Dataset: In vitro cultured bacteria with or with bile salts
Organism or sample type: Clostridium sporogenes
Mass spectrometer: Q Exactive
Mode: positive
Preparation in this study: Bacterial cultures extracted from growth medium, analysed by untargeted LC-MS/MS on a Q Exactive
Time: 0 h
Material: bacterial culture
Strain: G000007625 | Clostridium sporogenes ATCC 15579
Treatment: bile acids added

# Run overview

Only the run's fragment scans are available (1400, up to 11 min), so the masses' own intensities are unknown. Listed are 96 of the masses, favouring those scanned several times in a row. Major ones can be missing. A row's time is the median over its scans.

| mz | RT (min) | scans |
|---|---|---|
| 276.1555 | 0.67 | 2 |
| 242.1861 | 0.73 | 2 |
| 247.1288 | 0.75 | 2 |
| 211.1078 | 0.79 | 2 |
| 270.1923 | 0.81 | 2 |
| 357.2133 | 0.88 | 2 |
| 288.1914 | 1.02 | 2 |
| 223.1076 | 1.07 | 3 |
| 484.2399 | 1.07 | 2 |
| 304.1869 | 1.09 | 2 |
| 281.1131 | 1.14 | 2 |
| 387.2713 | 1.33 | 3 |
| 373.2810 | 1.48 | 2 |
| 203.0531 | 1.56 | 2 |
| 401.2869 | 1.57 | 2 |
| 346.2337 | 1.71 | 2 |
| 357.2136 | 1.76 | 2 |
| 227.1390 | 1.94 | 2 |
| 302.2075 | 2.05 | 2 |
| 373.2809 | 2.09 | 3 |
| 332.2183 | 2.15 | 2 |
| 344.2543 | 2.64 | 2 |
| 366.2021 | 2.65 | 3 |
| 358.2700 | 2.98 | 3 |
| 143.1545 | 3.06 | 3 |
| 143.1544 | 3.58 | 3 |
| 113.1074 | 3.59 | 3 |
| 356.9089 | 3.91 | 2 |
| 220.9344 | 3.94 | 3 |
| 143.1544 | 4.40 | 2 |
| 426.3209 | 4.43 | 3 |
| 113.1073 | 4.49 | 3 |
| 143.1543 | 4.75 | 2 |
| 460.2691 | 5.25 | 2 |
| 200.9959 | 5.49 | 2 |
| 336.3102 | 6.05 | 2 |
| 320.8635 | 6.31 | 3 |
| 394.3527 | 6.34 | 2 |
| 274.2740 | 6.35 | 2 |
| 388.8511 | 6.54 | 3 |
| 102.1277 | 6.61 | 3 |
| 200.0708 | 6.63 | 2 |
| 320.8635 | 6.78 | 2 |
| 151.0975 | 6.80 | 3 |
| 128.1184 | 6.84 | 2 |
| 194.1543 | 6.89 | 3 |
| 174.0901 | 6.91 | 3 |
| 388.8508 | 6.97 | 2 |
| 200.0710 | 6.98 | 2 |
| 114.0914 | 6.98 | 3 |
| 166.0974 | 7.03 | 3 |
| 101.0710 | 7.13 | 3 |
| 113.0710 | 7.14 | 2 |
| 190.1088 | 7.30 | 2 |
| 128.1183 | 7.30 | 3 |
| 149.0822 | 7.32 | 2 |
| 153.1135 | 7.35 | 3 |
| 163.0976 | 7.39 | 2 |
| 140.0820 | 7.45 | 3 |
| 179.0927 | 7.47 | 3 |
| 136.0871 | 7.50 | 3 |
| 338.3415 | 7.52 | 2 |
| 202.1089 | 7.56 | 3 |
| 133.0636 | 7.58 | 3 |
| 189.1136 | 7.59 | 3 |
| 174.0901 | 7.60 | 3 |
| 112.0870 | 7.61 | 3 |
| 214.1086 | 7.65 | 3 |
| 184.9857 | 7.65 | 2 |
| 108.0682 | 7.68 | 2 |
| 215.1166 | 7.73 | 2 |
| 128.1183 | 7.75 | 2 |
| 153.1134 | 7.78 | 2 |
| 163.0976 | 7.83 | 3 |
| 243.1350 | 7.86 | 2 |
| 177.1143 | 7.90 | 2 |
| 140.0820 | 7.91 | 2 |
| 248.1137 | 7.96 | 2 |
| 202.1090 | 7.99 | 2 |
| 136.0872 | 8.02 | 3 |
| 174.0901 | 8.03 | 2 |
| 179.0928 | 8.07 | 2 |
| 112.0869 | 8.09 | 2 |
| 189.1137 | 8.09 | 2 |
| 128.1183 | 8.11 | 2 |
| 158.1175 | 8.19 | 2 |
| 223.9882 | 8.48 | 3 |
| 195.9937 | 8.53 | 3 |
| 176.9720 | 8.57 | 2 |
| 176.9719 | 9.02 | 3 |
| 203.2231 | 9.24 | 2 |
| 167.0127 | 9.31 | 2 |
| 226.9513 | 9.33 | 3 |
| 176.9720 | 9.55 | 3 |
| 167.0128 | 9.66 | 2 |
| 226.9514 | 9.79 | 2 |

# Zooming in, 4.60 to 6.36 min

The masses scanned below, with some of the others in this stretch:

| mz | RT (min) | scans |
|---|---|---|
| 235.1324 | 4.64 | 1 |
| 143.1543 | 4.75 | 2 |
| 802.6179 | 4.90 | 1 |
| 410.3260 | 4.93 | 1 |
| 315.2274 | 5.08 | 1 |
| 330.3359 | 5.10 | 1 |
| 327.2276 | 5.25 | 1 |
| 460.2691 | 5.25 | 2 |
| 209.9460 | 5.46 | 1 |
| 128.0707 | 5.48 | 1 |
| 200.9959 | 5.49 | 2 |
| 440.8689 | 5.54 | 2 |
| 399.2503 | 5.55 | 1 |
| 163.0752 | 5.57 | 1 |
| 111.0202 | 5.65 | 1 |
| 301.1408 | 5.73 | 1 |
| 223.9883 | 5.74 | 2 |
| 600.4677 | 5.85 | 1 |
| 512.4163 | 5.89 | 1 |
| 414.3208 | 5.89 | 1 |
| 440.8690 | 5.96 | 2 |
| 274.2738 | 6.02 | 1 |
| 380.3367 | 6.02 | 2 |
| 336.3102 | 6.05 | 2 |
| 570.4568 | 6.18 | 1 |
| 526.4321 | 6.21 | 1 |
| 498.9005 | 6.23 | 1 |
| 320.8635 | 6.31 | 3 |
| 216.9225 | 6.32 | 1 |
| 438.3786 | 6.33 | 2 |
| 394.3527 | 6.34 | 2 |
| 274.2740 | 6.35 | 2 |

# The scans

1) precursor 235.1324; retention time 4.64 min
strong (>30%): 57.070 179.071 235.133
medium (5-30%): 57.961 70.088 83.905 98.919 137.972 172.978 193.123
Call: Composition C14H19O3+; not identified further.
Fragment ions:
  57.070 C4H9+ (C10H10O3 lost)
  179.071 C10H11O3+ (C4H8 lost)
  193.123 C12H17O2+ (C2H2O lost)
  235.133 C14H19O3+ (precursor)

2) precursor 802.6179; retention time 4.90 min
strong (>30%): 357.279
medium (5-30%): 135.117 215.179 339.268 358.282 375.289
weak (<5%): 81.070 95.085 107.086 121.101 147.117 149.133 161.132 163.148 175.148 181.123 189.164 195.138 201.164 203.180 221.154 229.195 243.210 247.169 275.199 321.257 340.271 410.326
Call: Composition C48H84NO8+; not identified further. This ion alone may not settle the call.
Fragment ions:
  135.117 C10H15+
  149.133 C11H17+
  161.132 C12H17+
  175.148 C13H19+
  195.138 C12H19O2+
  215.179 C16H23+
  221.154 C14H21O2+
  339.268 C24H35O+
  357.279 C24H37O2+
  375.289 C24H39O3+
  410.326 C24H44NO4+

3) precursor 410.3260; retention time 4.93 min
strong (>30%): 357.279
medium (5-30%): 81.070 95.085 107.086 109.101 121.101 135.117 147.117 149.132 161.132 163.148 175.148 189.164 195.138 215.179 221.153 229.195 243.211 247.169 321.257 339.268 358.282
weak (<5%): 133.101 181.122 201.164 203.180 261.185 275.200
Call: Putatively Deoxycholic acid (C24H40O4, [M+NH4]+): C1CC(C(C)CCC(=O)O)C2(C)C(O)CC3C(CCC4CC(O)CCC43C)C12 Could also be ChenoDeoxyCholic acid (CC(CCC(=O)O)C1CCC2C3C(O)CC4CC(O)CCC4(C)C3CCC12C). Class: Lipids and lipid-like molecules / Steroids and steroid derivatives.
Fragment ions:
  81.070 C6H9+
  95.085 C7H11+
  107.086 C8H11+
  109.101 C8H13+
  121.101 C9H13+
  133.101 C10H13+
  135.117 C10H15+
  147.117 C11H15+
  149.132 C11H17+
  161.132 C12H17+
  163.148 C12H19+
  175.148 C13H19+
  181.122 C11H17O2+
  189.164 C14H21+
  195.138 C12H19O2+
  201.164 C15H21+
  215.179 C16H23+
  221.153 C14H21O2+ (C10H23NO2 lost)
  321.257 C24H33+
  339.268 C24H35O+
  357.279 C24H37O2+ (2 H2O + NH3 lost)

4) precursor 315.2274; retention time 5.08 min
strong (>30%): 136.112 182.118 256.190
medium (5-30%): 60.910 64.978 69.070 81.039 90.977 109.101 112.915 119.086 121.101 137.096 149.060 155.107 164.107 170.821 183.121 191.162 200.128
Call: Composition C16H31N2O4+; not identified further.
Fragment ions:
  69.070 C5H9+
  109.101 C8H13+
  119.086 C9H11+
  121.101 C9H13+ (C7H18N2O4 lost)
  136.112 C9H14N+ (C7H17NO4 lost)
  137.096 C9H13O+ (C7H18N2O3 lost)
  149.060 C9H9O2+
  155.107 C9H15O2+ (C7H16N2O2 lost)
  164.107 C10H14NO+
  182.118 C10H16NO2+ (C6H15NO2 lost)
  200.128 C10H18NO3+ (C6H13NO lost)
  256.190 C14H26NO3+ (C2H5NO lost)

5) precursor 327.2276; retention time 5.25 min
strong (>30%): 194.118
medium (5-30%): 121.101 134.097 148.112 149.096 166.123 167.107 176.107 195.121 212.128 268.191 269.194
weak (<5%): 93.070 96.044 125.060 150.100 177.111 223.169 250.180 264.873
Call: C17H31N2O4+; most likely C17H27NO4 as [M+NH4]+. No structure assigned.
Fragment ions:
  121.101 C9H13+
  134.097 C9H12N+ (C8H19NO4 lost)
  148.112 C10H14N+ (C7H17NO4 lost)
  149.096 C10H13O+ (C7H18N2O3 lost)
  166.123 C10H16NO+ (C7H15NO3 lost)
  167.107 C10H15O2+ (C7H16N2O2 lost)
  176.107 C11H14NO+
  194.118 C11H16NO2+ (C6H15NO2 lost)
  212.128 C11H18NO3+ (C6H13NO lost)
  250.180 C15H24NO2+ (C2H7NO2 lost)
  268.191 C15H26NO3+ (C2H5NO lost)

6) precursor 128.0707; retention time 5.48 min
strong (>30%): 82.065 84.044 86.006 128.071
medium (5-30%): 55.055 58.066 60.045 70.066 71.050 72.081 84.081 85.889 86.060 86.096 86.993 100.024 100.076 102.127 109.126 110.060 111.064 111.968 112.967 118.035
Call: Composition C6H10NO2+; not identified further. Likely class: Carboxylic acids and derivatives.
Fragment ions:
  55.055 C4H7+ (C2H3NO2 lost)
  58.066 C3H8N+ (C3H2O2 lost)
  60.045 C2H6NO+ (C4H4O lost)
  70.066 C4H8N+ (C2H2O2 lost)
  71.050 C4H7O+ (C2H3NO lost)
  72.081 C4H10N+ (C2O2 lost)
  82.065 C5H8N+ (CH2O2 lost)
  84.044 C4H6NO+ (C2H4O lost)
  84.081 C5H10N+ (CO2 lost)
  86.060 C4H8NO+ (C2H2O lost)
  100.076 C5H10NO+ (CO lost)
  110.060 C6H8NO+ (H2O lost)
  128.071 C6H10NO2+ (precursor)
Chance of each structure for C6H11NO3 [M+H-H2O]+:
  Allysine, NC(CCCC=O)C(=O)O 7%
  5-oxo-norleucine, CC(=O)CCC(N)C(=O)O 4%
  4-amino-5-oxohexanoic acid, CC(=O)C(N)CCC(=O)O 4%
  not listed 85%

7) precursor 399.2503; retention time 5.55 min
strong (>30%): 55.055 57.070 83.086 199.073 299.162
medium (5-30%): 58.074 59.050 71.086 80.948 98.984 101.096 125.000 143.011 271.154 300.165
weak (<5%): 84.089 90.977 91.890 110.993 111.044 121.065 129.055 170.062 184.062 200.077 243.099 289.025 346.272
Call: Best structure, with high confidence: Tri(butoxyethyl)phosphate, CCCCOCCOP(=O)(OCCOCCCC)OCCOCCCC (C18H39O7P, [M+H]+). Likely class: Organic phosphoric acids and derivatives.
Fragment ions:
  55.055 C4H7+
  57.070 C4H9+ (piece *CCCC)
  59.050 C3H7O+
  71.086 C5H11+
  83.086 C6H11+
  98.984 H4O4P+
  101.096 C6H13O+ (piece *CCOCCCC)
  125.000 C2H6O4P+
  143.011 C2H8O5P+
  199.073 C6H16O5P+
  299.162 C12H28O6P+ (piece *OP(=O)(OCCOCCCC)OCCOCCCC)
Chance of each structure for C18H39O7P [M+H]+:
  Tri(butoxyethyl)phosphate, CCCCOCCOP(=O)(OCCOCCCC)OCCOCCCC 96%
  not listed 4%

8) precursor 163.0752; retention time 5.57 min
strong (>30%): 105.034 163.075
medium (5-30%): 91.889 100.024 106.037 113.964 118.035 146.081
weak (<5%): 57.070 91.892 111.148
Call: Composition C10H11O2+; not identified further.
Fragment ions:
  105.034 C7H5O+ (C3H6O lost)
  163.075 C10H11O2+ (precursor)
Chance of each structure for C10H10O2 [M+H]+:
  Benzoylacetone, CC(=O)CC(=O)c1ccccc1 41%
  Allyl benzoate, C=CCOC(=O)c1ccccc1 10%
  not listed 49%

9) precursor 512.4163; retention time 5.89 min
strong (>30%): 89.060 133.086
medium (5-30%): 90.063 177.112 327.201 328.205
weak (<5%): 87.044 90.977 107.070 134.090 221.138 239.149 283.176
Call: C26H58NO8+; most likely C26H54O8 as [M+NH4]+. No structure assigned. Likely class: Organooxygen compounds.
Fragment ions:
  89.060 C4H9O2+
  133.086 C6H13O3+
  177.112 C8H17O4+
  327.201 C14H31O8+ (C12H27N lost)

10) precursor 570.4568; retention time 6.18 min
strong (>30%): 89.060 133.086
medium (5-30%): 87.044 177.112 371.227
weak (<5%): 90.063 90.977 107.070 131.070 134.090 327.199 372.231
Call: C29H64NO9+; most likely C29H60O9 as [M+NH4]+. No structure assigned. Likely class: Organooxygen compounds.
Fragment ions:
  87.044 C4H7O2+
  89.060 C4H9O2+
  133.086 C6H13O3+
  177.112 C8H17O4+
  371.227 C16H35O9+ (C13H29N lost)
Chance of each structure for C29H60O9 [M+NH4]+:
  CCCCCCCCCCCC(C)OCCOCCOCCOCCOCCOCCOCCOCCO 26%
  CCCCCCCCCCCCCOCCOCCOCCOCCOCCOCCOCCOCCO 14%
  CCCCCCCCCCC(CC)OCCOCCOCCOCCOCCOCCOCCOCCO (in silico) 4%
  CCCCCCC(CCCCCC)OCCOCCOCCOCCOCCOCCOCCOCCO (in silico) 3%
  not listed 53%

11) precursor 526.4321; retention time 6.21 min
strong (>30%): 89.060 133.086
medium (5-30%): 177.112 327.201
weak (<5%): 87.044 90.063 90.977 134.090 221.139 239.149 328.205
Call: C27H60NO8+; most likely C27H56O8 as [M+NH4]+. No structure assigned. Likely class: Organooxygen compounds.
Fragment ions:
  327.201 C14H31O8+ (C13H29N lost)
Chance of each structure for C27H56O8 [M+NH4]+:
  CCCCCCCCCCCCCOCCOCCOCCOCCOCCOCCOCCO 19%
  CCCCCCCCCCCC(C)OCCOCCOCCOCCOCCOCCOCCO (in silico) 10%
  not listed 71%

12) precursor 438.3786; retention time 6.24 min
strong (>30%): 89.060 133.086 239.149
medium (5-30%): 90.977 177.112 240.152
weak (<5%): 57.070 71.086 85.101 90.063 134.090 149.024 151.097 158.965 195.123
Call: C23H52NO6+; most likely C23H48O6 as [M+NH4]+. No structure assigned. Likely class: Organooxygen compounds.
Fragment ions:
  195.123 C8H19O5+
  239.149 C10H23O6+ (C13H29N lost)
Chance of each structure for C23H48O6 [M+NH4]+:
  2-[2-[2-[2-(2-tridecoxyethoxy)ethoxy]ethoxy]ethoxy]ethanol, CCCCCCCCCCCCCOCCOCCOCCOCCOCCO 13%
  CCCCCCCCCCCC(C)OCCOCCOCCOCCOCCO (in silico) 8%
  CCCCCCCC(CCCCC)OCCOCCOCCOCCOCCO 3%
  not listed 76%

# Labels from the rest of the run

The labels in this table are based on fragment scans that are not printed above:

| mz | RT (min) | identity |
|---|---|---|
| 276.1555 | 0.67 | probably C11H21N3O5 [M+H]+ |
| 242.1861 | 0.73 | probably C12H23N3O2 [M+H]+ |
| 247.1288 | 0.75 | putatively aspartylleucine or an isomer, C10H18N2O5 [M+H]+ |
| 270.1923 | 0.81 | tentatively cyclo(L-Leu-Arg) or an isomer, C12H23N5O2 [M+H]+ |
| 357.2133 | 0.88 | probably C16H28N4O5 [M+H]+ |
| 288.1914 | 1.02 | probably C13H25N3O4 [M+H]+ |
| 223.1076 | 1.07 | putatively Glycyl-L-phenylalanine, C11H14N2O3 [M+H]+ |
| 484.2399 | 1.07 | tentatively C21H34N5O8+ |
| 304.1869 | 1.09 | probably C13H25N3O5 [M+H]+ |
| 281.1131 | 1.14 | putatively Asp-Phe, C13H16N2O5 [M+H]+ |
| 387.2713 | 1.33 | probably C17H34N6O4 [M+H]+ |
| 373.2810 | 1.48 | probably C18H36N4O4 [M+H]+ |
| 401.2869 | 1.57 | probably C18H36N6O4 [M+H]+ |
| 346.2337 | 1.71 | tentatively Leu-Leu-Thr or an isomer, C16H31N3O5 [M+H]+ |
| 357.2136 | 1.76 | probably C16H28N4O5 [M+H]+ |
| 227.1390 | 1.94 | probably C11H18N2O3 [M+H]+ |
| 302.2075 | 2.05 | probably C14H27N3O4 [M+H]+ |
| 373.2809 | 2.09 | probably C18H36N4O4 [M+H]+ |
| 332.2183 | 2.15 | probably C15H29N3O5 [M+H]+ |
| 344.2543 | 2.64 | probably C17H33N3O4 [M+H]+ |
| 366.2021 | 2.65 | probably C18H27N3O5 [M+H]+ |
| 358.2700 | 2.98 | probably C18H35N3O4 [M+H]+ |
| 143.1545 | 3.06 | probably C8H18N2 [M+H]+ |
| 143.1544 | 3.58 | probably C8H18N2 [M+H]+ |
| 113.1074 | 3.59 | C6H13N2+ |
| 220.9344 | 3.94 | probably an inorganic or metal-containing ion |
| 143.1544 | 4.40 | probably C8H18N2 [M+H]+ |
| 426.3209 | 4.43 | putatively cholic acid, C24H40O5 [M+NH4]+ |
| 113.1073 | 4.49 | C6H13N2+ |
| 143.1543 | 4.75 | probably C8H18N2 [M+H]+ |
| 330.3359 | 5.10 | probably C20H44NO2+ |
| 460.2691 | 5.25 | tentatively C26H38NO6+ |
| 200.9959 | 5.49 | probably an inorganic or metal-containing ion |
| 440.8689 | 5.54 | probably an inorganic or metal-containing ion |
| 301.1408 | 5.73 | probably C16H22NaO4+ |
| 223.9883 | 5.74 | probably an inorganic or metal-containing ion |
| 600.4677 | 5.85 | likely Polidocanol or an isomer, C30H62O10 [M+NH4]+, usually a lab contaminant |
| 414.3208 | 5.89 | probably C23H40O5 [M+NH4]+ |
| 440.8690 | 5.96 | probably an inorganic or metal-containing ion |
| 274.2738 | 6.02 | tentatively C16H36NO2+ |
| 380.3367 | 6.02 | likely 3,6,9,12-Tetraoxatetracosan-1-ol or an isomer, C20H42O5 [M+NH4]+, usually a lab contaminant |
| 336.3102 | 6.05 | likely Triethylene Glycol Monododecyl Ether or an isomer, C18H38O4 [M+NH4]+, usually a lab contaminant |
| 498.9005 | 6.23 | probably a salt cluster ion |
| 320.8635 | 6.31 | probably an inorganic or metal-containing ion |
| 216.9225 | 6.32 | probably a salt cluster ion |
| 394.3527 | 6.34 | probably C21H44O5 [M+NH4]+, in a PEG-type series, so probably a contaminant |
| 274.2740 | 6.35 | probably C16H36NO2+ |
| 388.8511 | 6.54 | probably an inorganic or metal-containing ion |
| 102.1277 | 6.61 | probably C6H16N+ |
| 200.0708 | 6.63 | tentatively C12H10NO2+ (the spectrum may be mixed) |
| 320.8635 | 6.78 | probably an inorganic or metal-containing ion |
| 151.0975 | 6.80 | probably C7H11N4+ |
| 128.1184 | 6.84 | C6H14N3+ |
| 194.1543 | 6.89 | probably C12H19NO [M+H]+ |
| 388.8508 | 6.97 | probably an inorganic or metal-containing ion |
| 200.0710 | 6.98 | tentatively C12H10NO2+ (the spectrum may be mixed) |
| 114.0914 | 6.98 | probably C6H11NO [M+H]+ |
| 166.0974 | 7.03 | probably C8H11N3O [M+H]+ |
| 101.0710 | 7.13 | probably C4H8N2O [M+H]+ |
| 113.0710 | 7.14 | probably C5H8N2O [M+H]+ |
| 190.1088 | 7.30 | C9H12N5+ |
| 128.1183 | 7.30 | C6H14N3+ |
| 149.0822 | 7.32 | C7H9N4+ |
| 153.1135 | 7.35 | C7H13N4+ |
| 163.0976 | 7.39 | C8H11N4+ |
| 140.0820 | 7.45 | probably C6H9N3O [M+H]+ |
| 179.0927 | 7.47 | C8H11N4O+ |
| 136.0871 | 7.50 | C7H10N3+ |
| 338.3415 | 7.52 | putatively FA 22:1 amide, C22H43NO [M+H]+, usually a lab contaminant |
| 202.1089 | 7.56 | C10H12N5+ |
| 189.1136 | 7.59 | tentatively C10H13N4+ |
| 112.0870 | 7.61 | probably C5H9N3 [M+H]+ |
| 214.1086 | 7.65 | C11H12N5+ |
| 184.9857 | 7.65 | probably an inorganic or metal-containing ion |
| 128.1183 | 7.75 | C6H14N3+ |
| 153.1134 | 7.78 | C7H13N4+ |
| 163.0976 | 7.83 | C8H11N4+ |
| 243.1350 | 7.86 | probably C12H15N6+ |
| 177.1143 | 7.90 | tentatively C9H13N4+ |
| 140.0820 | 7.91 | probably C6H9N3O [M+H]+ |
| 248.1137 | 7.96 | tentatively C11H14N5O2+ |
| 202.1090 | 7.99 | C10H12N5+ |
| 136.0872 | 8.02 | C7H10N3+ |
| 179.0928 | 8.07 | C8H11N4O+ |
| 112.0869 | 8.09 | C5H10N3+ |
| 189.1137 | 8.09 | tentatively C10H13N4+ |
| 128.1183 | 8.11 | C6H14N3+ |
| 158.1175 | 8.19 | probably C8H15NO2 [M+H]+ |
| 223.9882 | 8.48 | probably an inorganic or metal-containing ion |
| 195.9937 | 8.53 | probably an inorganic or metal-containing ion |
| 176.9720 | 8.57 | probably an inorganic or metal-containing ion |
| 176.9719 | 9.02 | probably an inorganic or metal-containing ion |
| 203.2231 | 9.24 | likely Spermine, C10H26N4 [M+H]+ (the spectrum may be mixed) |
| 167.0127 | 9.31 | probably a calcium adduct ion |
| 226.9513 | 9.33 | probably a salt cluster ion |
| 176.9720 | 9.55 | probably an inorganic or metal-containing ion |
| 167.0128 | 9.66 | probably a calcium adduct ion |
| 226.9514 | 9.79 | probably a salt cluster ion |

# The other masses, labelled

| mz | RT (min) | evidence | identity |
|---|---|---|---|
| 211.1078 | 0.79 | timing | probably [M+H-2H2O]+ of the molecule that gives 247.1288 (putatively aspartylleucine or an isomer) |
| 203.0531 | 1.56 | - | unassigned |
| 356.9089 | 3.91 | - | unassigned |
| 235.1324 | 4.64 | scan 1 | C14H19O3+ |
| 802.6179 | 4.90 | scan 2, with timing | probably [2M+NH4]+ of the molecule that gives 410.3260 (putatively Deoxycholic acid or an isomer) |
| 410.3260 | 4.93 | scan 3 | putatively Deoxycholic acid or an isomer, C24H40O4 [M+NH4]+ |
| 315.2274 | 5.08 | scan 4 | C16H31N2O4+ |
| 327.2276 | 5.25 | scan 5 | probably C17H27NO4 [M+NH4]+ |
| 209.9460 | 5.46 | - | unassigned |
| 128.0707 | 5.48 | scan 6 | C6H10NO2+ |
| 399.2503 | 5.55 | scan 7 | Tri(butoxyethyl)phosphate, C18H39O7P [M+H]+, usually a lab contaminant |
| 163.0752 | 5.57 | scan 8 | C10H11O2+ |
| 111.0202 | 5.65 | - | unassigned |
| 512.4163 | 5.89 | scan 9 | probably C26H54O8 [M+NH4]+, in a PEG-type series, so probably a contaminant |
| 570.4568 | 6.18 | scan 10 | probably C29H60O9 [M+NH4]+, in a PEG-type series, so probably a contaminant |
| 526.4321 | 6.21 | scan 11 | probably C27H56O8 [M+NH4]+, in a PEG-type series, so probably a contaminant |
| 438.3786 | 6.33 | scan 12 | probably C23H48O6 [M+NH4]+, in a PEG-type series, so probably a contaminant |
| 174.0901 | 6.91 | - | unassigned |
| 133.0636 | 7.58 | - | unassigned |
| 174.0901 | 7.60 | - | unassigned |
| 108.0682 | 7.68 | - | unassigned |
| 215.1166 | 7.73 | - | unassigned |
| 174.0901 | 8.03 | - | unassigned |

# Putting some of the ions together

- At 0.75 min, 2 masses probably come from one molecule, putatively aspartylleucine or an isomer (C10H18N2O5): 247.1288 [M+H]+ and 211.1078 [M+H-2H2O]+.
- At 4.93 min, 2 masses probably come from one molecule, putatively Deoxycholic acid or an isomer (C24H40O4): 410.3260 [M+NH4]+ and 802.6179 [2M+NH4]+.